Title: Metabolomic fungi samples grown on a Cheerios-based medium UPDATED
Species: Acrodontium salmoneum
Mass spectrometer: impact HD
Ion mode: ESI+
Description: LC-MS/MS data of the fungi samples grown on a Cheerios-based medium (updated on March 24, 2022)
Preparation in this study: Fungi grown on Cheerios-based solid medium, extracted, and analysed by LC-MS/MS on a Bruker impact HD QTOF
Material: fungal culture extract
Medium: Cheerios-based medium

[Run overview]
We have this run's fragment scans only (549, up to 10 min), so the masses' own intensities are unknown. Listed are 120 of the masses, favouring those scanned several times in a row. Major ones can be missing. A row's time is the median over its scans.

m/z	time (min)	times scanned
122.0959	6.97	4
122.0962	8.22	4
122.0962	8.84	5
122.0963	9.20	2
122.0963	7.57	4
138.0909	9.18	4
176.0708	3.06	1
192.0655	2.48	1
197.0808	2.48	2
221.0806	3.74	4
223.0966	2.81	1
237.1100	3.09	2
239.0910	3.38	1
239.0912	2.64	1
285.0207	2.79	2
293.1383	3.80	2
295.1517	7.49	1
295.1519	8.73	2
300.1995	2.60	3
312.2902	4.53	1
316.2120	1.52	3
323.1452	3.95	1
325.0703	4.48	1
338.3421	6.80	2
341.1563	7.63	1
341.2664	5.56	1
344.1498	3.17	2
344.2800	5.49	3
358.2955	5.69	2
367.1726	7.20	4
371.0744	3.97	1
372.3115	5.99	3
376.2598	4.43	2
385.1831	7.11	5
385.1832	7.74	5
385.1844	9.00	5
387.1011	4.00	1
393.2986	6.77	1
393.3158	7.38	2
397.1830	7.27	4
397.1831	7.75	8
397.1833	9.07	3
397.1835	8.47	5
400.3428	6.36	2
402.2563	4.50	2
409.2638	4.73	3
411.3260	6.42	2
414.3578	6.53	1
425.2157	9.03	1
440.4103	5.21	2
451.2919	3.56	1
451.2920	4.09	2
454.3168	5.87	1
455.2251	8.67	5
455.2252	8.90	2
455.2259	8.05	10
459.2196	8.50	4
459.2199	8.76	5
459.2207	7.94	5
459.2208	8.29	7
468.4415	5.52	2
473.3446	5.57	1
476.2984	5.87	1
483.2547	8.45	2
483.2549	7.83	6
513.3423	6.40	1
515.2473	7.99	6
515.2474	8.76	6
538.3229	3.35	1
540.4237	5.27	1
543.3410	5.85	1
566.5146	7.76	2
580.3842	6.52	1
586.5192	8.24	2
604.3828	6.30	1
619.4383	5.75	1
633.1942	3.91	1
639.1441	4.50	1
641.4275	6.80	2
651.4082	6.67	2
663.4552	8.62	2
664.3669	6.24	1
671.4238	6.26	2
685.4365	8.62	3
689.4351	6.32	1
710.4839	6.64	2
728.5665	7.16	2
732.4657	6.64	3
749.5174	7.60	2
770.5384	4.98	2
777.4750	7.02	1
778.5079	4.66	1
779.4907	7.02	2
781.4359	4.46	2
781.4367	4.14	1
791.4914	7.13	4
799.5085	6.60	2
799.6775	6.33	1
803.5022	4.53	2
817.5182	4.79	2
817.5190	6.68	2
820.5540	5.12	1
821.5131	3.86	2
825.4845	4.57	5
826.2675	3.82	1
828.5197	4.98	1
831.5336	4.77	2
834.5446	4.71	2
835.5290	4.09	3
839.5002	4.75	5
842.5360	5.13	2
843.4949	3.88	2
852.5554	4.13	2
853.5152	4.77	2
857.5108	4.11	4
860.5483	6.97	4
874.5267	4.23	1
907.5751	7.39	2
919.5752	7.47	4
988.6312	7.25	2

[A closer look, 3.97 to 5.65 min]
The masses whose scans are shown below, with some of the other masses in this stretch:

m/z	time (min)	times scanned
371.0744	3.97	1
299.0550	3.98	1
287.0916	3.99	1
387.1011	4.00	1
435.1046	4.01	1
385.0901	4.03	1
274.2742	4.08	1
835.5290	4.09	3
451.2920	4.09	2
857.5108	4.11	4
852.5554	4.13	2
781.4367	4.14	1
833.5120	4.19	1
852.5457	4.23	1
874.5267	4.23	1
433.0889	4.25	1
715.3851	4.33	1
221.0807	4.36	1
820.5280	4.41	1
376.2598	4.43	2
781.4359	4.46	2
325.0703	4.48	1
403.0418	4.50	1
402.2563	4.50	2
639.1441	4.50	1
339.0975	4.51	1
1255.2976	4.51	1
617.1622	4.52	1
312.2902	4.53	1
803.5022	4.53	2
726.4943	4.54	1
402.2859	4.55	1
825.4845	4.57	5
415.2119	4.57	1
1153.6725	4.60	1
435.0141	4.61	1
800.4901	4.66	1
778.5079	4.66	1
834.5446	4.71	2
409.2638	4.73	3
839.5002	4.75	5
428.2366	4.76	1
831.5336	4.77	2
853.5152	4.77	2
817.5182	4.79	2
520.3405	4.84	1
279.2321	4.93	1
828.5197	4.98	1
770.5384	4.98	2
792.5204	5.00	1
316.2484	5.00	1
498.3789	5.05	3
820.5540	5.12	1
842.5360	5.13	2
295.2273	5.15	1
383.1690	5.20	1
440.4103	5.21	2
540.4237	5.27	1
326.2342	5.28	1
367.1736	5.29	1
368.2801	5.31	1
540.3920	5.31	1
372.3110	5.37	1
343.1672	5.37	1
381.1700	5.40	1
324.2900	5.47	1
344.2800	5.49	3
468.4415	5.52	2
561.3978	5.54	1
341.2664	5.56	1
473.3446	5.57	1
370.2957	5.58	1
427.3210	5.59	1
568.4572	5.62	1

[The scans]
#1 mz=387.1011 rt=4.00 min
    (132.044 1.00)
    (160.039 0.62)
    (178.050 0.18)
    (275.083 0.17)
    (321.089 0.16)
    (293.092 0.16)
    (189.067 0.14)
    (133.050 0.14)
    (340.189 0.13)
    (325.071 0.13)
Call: Best ion formula, uncertain: C19H19N2O5S+. Confidence 0.56.
Peak assignments:
  132.044 = C8H6NO+
  160.039 = C9H6NO2+
  178.050 = C9H8NO3+
  293.092 = C17H13N2O3+ (loss of C2H6O2S)
  321.089 = C15H17N2O4S+ (loss of C4H2O)

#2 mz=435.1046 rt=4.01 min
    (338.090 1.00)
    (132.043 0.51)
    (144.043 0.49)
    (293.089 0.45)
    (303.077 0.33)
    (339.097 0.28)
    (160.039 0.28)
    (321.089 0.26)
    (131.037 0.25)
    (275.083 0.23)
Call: Ion C20H23N2O5S2+, likely [M+H]+ of C20H22N2O5S2; structure open. Confidence 0.92.
Peak assignments:
  131.037 = C8H5NO+•
  132.043 = C8H6NO+
  144.043 = C9H6NO+
  160.039 = C9H6NO2+
  293.089 = C15H19NOS2+•
  321.089 = C15H17N2O4S+
  338.090 = C19H18N2S2+•

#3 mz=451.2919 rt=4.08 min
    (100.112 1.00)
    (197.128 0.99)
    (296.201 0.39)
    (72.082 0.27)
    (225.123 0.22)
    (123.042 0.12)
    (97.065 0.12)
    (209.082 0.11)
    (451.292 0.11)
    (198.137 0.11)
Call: Ion formula C23H39N4O5+; adduct and structure open. Confidence 0.92.
Peak assignments:
  97.065 = C6H9O+
  100.112 = C6H14N+
  197.128 = C10H17N2O2+
  225.123 = C11H17N2O3+
  296.201 = C20H26NO+
  451.292 = precursor

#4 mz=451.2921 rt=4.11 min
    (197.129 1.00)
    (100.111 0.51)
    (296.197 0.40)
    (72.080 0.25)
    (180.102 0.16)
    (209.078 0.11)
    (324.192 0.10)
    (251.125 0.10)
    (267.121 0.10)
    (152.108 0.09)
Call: Ion formula C23H39N4O5+; adduct and structure open. Confidence 0.92.
Peak assignments:
  72.080 = C4H10N+
  100.111 = C6H14N+
  180.102 = C10H14NO2+
  197.129 = C10H17N2O2+
  251.125 = C12H17N3O3+•
  267.121 = C14H19O5+

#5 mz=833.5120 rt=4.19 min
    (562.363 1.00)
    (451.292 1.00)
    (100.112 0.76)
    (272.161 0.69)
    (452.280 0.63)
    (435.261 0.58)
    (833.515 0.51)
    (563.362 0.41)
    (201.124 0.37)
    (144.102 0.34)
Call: Fragments with one fitting formula: 144.102 C7H14NO2+, 100.112 C6H14N+. No confident formula. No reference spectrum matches.

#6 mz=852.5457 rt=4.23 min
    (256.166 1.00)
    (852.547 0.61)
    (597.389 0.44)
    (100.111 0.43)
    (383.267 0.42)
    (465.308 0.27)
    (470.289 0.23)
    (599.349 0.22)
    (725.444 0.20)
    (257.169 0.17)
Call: No confident formula. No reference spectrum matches.

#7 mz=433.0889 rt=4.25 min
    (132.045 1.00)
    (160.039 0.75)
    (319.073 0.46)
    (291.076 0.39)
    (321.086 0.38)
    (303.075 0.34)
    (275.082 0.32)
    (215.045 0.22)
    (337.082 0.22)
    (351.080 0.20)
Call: Best ion formula, uncertain: C20H21N2O5S2+. Confidence 0.80.
Peak assignments:
  132.045 = C8H6NO+
  160.039 = C9H6NO2+
  215.045 = C11H7N2O3+
  291.076 = C17H11N2O3+
  303.075 = C18H11N2O3+
  319.073 = C15H15N2O4S+
  321.086 = C18H13N2O4+
  351.080 = C19H15N2O3S+

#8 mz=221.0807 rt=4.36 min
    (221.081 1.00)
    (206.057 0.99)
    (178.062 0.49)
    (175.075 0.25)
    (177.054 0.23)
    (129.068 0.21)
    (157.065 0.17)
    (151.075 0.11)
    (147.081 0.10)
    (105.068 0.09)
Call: Ion C12H13O4+, likely [M+H]+ of C12H12O4; structure open. Confidence 0.97.
Peak assignments:
  147.081 = C10H11O+ (loss of C2H2O3)
  151.075 = C9H11O2+ (loss of C3H2O2)
  175.075 = C11H11O2+ (loss of CH2O2)
  177.054 = C10H9O3+ (loss of C2H4O)
  178.062 = C10H10O3+•
  206.057 = C11H10O4+•
  221.081 = precursor

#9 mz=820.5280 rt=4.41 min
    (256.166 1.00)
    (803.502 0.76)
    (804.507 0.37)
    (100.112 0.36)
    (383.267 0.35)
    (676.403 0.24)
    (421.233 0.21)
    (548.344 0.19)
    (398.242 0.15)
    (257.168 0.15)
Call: Fragments with one fitting formula: 100.112 C6H14N+. No confident formula. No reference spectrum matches.

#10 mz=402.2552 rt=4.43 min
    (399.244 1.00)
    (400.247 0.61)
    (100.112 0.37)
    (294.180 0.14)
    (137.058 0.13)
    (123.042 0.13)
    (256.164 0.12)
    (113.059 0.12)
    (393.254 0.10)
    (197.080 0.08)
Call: Fragments with one fitting formula: 113.059 C6H9O2+, 100.112 C6H14N+. No confident formula. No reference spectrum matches.

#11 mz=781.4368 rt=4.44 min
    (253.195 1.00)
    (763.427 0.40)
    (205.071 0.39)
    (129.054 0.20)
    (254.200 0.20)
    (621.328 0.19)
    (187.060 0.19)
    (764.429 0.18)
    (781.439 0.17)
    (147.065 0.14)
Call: Ion C41H65O14+, likely [M+H]+ of C41H64O14; structure open. Confidence 0.95. Class: Steroids and steroid derivatives.
Peak assignments:
  129.054 = C6H9O3+
  147.065 = C6H11O4+
  187.060 = C8H11O5+
  205.071 = C8H13O6+
  253.195 = C19H25+
  781.439 = precursor

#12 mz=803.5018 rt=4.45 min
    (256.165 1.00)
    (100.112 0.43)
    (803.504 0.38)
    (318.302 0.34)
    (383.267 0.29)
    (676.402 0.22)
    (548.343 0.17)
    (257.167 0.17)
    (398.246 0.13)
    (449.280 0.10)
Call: Fragments with one fitting formula: 100.112 C6H14N+. No confident formula. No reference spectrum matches.

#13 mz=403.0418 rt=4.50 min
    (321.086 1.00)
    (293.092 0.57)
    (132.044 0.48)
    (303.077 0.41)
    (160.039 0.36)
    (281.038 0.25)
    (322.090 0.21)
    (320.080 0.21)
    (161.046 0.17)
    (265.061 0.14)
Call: Ion C18H15N2O5S2+, likely [M+H]+ of C18H14N2O5S2; structure open. Confidence 0.80. Class: Diazinanes.
Structure candidates, most likely first:
  O=C1C=CC(O)C2C1CC13SSC4(CC5C(=O)C=CC(O)C5N4C1=O)C(=O)N23 as [M+H-H2O]+ (7%)
  O=C1C=CC=C2CC34SSC5(CC6=COC=CC(O)C6N5C3=O)C(=O)N4C12 as [M+H]+ (in silico) (5%)
  O=C1C=CC=C2C1CC13SSC4(CC5C(=O)C=CC(O)C5N4C1=O)C(=O)N23 as [M+H]+ (in silico) (4%)
  something else (84%)
Peak assignments:
  132.044 = C8H6NO+
  160.039 = C9H6NO2+
  161.046 = C9H7NO2+•
  265.061 = C15H9N2O3+
  281.038 = C15H9N2O2S+
  293.092 = C17H13N2O3+
  321.086 = C18H13N2O4+ (loss of H2OS2)

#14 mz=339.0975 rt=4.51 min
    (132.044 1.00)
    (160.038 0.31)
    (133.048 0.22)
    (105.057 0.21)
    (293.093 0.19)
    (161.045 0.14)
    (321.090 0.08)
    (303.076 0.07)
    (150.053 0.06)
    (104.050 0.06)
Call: Ion C18H15N2O5+, likely [M+H]+ of C18H14N2O5; structure open. Confidence 0.85.
Peak assignments:
  104.050 = C7H6N+
  105.057 = C7H7N+•
  132.044 = C8H6NO+
  160.038 = C9H6NO2+
  303.076 = C18H11N2O3+ (loss of 2 H2O)

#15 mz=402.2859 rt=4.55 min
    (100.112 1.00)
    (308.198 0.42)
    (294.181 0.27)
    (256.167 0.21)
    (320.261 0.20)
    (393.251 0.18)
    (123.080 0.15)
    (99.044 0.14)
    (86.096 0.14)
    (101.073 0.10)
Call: Fragments with one fitting formula: 100.112 C6H14N+, 99.044 C5H7O2+, 86.096 C5H12N+. Tentative formulas, best first: C21H40NO6+, score 0.46. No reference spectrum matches.

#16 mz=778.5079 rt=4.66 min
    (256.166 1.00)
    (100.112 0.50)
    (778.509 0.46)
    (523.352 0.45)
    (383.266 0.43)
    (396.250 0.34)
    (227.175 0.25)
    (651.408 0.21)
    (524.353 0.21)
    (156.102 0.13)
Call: Fragments with one fitting formula: 100.112 C6H14N+. No confident formula. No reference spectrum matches.

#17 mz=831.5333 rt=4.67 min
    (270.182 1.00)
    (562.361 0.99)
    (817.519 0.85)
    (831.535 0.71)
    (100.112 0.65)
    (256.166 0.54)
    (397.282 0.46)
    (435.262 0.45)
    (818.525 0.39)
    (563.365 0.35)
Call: Fragments with one fitting formula: 100.112 C6H14N+. No confident formula. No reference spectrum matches.

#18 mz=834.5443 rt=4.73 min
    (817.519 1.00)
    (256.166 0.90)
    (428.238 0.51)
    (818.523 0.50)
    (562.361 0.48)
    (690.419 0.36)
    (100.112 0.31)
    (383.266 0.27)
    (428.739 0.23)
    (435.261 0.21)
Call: Fragments with one fitting formula: 100.112 C6H14N+. No confident formula. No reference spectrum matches.

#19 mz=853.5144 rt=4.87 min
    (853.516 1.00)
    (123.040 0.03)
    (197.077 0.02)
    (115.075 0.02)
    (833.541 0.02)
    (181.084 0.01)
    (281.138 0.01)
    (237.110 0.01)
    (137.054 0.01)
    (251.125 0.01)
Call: No confident formula. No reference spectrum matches.

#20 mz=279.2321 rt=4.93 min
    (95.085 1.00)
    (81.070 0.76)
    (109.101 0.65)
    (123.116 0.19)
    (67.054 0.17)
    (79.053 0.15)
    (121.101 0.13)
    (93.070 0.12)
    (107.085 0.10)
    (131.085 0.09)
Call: C18H30O2, seen as [M+H]+: FA 18:3. Compound class: fatty acid.
Peak assignments:
  67.054 = C5H7+
  79.053 = C6H7+
  81.070 = C6H9+
  93.070 = C7H9+
  95.085 = C7H11+
  107.085 = C8H11+
  109.101 = C8H13+
  121.101 = C9H13+
  123.116 = C9H15+
  131.085 = C10H11+

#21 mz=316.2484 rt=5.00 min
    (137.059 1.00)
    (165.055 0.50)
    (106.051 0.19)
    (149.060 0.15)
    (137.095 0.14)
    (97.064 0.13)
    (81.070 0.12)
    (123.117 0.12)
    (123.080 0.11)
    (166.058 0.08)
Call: Best ion formula, uncertain: C17H34NO4+. Confidence 0.87.
Peak assignments:
  81.070 = C6H9+
  97.064 = C6H9O+
  123.117 = C9H15+
  137.095 = C9H13O+

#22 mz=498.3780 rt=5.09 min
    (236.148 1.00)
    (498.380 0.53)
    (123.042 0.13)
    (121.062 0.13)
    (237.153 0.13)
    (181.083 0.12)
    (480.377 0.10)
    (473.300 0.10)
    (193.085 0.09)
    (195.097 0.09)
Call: [M+H]+ of LDGTS 18:2, C28H51NO6 (rule-based lipid annotation).
Peak assignments:
  193.085 = C11H13O3+
  236.148 = C10H22NO5+
  498.380 = precursor

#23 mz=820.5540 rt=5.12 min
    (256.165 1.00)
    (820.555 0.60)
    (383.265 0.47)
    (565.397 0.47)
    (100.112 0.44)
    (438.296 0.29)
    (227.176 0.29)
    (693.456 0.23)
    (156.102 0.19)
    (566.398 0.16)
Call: Fragments with one fitting formula: 156.102 C8H14NO2+, 100.112 C6H14N+. No confident formula. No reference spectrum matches.

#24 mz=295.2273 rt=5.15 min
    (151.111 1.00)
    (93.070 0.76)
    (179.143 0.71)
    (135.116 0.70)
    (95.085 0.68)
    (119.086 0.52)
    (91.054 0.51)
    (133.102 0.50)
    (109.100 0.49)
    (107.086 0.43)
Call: Ion C18H31O3+, likely [M+H]+ of C18H30O3; structure open. Confidence 0.96.
Peak assignments:
  91.054 = C7H7+
  93.070 = C7H9+
  95.085 = C7H11+
  107.086 = C8H11+
  109.100 = C8H13+
  119.086 = C9H11+
  135.116 = C10H15+
  151.111 = C10H15O+
  179.143 = C12H19O+

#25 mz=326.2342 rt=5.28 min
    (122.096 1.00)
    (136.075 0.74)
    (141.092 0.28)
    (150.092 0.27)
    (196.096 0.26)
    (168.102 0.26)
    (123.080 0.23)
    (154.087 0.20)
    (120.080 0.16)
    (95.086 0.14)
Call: Ion C18H32NO4+, likely [M+H]+ of C18H31NO4; structure open. Confidence 0.92.
Peak assignments:
  95.086 = C7H11+
  120.080 = C8H10N+
  122.096 = C8H12N+
  136.075 = C8H10NO+
  168.102 = C9H14NO2+
  196.096 = C10H14NO3+

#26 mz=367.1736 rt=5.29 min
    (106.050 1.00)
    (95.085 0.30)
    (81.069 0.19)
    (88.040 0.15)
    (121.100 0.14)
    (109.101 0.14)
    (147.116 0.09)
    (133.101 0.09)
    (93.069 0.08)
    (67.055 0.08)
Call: Best ion formula, uncertain: C17H28NaO7+. This spectrum alone may not be enough to confirm it. Some main peaks are unassigned, so the spectrum may be mixed.

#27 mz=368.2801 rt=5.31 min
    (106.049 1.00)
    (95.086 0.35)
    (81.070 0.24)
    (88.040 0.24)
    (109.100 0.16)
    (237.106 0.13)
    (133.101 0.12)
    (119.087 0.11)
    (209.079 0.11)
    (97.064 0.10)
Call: Ion formula C21H38NO4+; adduct and structure open. Confidence 1.00. Class: Carboxylic acids and derivatives.
Peak assignments:
  81.070 = C6H9+
  95.086 = C7H11+
  97.064 = C6H9O+
  106.049 = C3H8NO3+
  109.100 = C8H13+
  133.101 = C10H13+

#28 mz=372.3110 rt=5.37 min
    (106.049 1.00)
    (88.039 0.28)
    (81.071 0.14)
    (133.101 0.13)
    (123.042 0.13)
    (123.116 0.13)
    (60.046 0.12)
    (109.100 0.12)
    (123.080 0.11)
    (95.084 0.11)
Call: Ion formula C21H42NO4+; adduct and structure open. Confidence 0.99. Class: Carboxylic acids and derivatives.
Peak assignments:
  88.039 = C3H6NO2+
  95.084 = C7H11+
  106.049 = C3H8NO3+
  109.100 = C8H13+
  123.116 = C9H15+
  133.101 = C10H13+

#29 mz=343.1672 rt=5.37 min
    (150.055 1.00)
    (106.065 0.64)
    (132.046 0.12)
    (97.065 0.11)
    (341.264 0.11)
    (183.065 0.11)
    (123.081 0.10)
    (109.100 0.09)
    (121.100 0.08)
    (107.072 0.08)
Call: Fragments with one fitting formula: 106.065 C7H8N+, 97.065 C6H9O+. No confident formula. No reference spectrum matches.

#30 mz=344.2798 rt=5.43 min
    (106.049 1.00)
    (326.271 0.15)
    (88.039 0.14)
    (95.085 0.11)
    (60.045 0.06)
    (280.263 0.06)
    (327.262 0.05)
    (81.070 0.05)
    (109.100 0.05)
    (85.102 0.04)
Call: C19H37NO4, seen as [M+H]+. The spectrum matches Ser-C16:0, CCCCCCCCCCCCCCCC(=O)NC(CO)C(=O)O (MSI level 2). Chain isomers are possible.
Peak assignments:
  81.070 = C6H9+
  85.102 = C6H13+
  88.039 = C3H6NO2+
  95.085 = C7H11+
  106.049 = C3H8NO3+
  280.263 = C18H34NO+ (loss of CH2O2 + H2O)

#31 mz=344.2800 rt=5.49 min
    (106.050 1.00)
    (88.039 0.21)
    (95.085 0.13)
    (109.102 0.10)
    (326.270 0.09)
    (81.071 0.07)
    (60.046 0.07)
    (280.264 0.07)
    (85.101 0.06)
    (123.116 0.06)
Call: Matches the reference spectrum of Ser-C16:0. Formula C19H37NO4, ion [M+H]+, structure CCCCCCCCCCCCCCCC(=O)NC(CO)C(=O)O. The spectrum does not place double bonds or branches.
Peak assignments:
  85.101 = C6H13+
  88.039 = C3H6NO2+
  95.085 = C7H11+
  106.050 = C3H8NO3+
  109.102 = C8H13+
  123.116 = C9H15+

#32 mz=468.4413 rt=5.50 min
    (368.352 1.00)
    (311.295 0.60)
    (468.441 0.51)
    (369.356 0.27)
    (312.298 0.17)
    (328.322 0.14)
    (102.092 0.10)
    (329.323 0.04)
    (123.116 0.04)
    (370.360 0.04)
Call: Tentatively CCCCCCCCCCCCCCCCCC(=O)OCCN1C(C)(C)CC(O)CC1(C)C or a related isomer (C29H57NO3, [M+H]+). Confidence 0.63. Class: Fatty Acyls.
Peak assignments:
  102.092 = C5H12NO+
  311.295 = C20H39O2+
  368.352 = C23H46NO2+
  468.441 = precursor

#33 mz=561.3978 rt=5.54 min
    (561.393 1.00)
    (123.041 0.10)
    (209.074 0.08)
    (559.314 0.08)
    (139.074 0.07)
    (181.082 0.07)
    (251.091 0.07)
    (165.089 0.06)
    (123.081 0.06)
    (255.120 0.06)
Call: Best ion formula, uncertain: C28H58NaO9+. Another ion of the same compound would help confirm this.

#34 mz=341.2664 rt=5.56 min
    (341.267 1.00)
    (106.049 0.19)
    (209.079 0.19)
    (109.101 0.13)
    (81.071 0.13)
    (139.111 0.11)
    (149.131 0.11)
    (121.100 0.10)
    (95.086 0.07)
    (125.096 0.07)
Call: Fragments with one fitting formula: 125.096 C8H13O+, 109.101 C8H13+, 106.049 C3H8NO3+, 95.086 C7H11+. No confident formula. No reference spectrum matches.

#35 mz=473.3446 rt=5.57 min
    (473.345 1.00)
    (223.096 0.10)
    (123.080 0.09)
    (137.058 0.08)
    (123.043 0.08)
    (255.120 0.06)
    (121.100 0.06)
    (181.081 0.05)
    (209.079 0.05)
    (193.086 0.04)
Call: Best ion formula, uncertain: C24H50NaO7+. Another ion of the same compound would help confirm this.

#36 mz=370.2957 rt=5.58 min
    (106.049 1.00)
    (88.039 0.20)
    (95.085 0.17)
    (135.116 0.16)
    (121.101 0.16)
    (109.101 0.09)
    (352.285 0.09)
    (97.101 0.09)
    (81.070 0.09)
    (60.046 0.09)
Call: Ion formula C21H40NO4+; adduct and structure open. Confidence 1.00. Class: Carboxylic acids and derivatives.
Peak assignments:
  81.070 = C6H9+
  88.039 = C3H6NO2+
  95.085 = C7H11+
  97.101 = C7H13+
  106.049 = C3H8NO3+
  109.101 = C8H13+
  121.101 = C9H13+
  135.116 = C10H15+
  352.285 = C21H38NO3+ (loss of H2O)

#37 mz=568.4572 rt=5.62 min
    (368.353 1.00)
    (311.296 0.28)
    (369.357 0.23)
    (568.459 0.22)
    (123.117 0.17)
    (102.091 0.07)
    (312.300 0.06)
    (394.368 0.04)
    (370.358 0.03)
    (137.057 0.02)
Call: Best ion formula, uncertain: C33H62NO6+.

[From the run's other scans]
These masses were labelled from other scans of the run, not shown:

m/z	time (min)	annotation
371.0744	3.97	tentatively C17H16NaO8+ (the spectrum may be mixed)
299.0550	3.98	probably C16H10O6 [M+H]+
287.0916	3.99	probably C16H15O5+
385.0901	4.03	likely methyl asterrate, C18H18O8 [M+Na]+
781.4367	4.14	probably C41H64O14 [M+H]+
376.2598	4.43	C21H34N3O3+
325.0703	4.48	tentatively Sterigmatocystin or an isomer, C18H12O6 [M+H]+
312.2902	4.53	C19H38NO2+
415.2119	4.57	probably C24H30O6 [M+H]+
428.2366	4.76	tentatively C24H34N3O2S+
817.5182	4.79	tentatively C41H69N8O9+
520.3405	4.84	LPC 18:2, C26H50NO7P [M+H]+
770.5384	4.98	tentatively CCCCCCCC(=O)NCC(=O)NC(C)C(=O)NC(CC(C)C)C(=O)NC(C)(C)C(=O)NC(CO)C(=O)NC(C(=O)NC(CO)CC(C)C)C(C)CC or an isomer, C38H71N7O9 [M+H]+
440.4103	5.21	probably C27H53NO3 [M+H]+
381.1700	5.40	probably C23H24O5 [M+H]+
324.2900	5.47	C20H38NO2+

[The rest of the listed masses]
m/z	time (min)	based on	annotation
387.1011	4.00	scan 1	tentatively C19H19N2O5S+
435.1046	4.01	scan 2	probably C20H22N2O5S2 [M+H]+
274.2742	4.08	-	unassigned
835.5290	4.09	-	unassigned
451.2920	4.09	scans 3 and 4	C23H39N4O5+
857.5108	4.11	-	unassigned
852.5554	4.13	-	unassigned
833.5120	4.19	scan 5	unassigned
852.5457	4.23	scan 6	unassigned
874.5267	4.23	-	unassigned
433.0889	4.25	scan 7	tentatively C20H21N2O5S2+
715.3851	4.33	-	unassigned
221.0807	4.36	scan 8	probably C12H12O4 [M+H]+
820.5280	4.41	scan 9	unassigned
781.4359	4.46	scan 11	probably C41H64O14 [M+H]+
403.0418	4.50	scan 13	probably C18H14N2O5S2 [M+H]+
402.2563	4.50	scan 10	unassigned
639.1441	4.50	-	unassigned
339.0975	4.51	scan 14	probably C18H14N2O5 [M+H]+
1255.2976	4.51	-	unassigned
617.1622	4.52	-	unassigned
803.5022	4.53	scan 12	unassigned
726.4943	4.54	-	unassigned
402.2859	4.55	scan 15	unassigned
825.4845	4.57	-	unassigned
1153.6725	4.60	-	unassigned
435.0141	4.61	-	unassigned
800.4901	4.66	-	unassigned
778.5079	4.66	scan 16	unassigned
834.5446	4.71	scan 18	unassigned
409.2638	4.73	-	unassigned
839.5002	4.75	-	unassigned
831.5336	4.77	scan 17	unassigned
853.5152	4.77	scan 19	unassigned
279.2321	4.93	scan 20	putatively FA 18:3, C18H30O2 [M+H]+
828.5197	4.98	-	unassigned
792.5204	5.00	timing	probably [M+Na]+ of the molecule that gives 770.5384 (C38H71N7O9)
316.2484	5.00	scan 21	tentatively C17H34NO4+
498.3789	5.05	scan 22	LDGTS 18:2, C28H51NO6 [M+H]+
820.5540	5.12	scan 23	unassigned
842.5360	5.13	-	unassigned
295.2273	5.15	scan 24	probably C18H30O3 [M+H]+
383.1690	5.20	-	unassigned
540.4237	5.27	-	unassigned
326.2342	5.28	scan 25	probably C18H31NO4 [M+H]+
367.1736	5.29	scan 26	tentatively C17H28NaO7+ (the spectrum may be mixed)
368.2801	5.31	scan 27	C21H38NO4+
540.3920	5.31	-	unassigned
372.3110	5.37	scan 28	C21H42NO4+
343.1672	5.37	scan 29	unassigned
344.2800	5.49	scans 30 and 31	putatively Ser-C16:0 or an isomer, C19H37NO4 [M+H]+
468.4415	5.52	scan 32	tentatively CCCCCCCCCCCCCCCCCC(=O)OCCN1C(C)(C)CC(O)CC1(C)C or an isomer, C29H57NO3 [M+H]+, usually a lab contaminant
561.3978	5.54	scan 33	tentatively C28H58NaO9+
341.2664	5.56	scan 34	unassigned
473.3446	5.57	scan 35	tentatively C24H50NaO7+
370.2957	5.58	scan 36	C21H40NO4+
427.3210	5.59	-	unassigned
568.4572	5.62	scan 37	tentatively C33H62NO6+

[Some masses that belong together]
- At 4.98 min, 2 masses probably come from one molecule, tentatively CCCCCCCC(=O)NCC(=O)NC(C)C(=O)NC(CC(C)C)C(=O)NC(C)(C)C(=O)NC(CO)C(=O)NC(C(=O)NC(CO)CC(C)C)C(C)CC or an isomer (C38H71N7O9): 770.5384 [M+H]+ and 792.5204 [M+Na]+.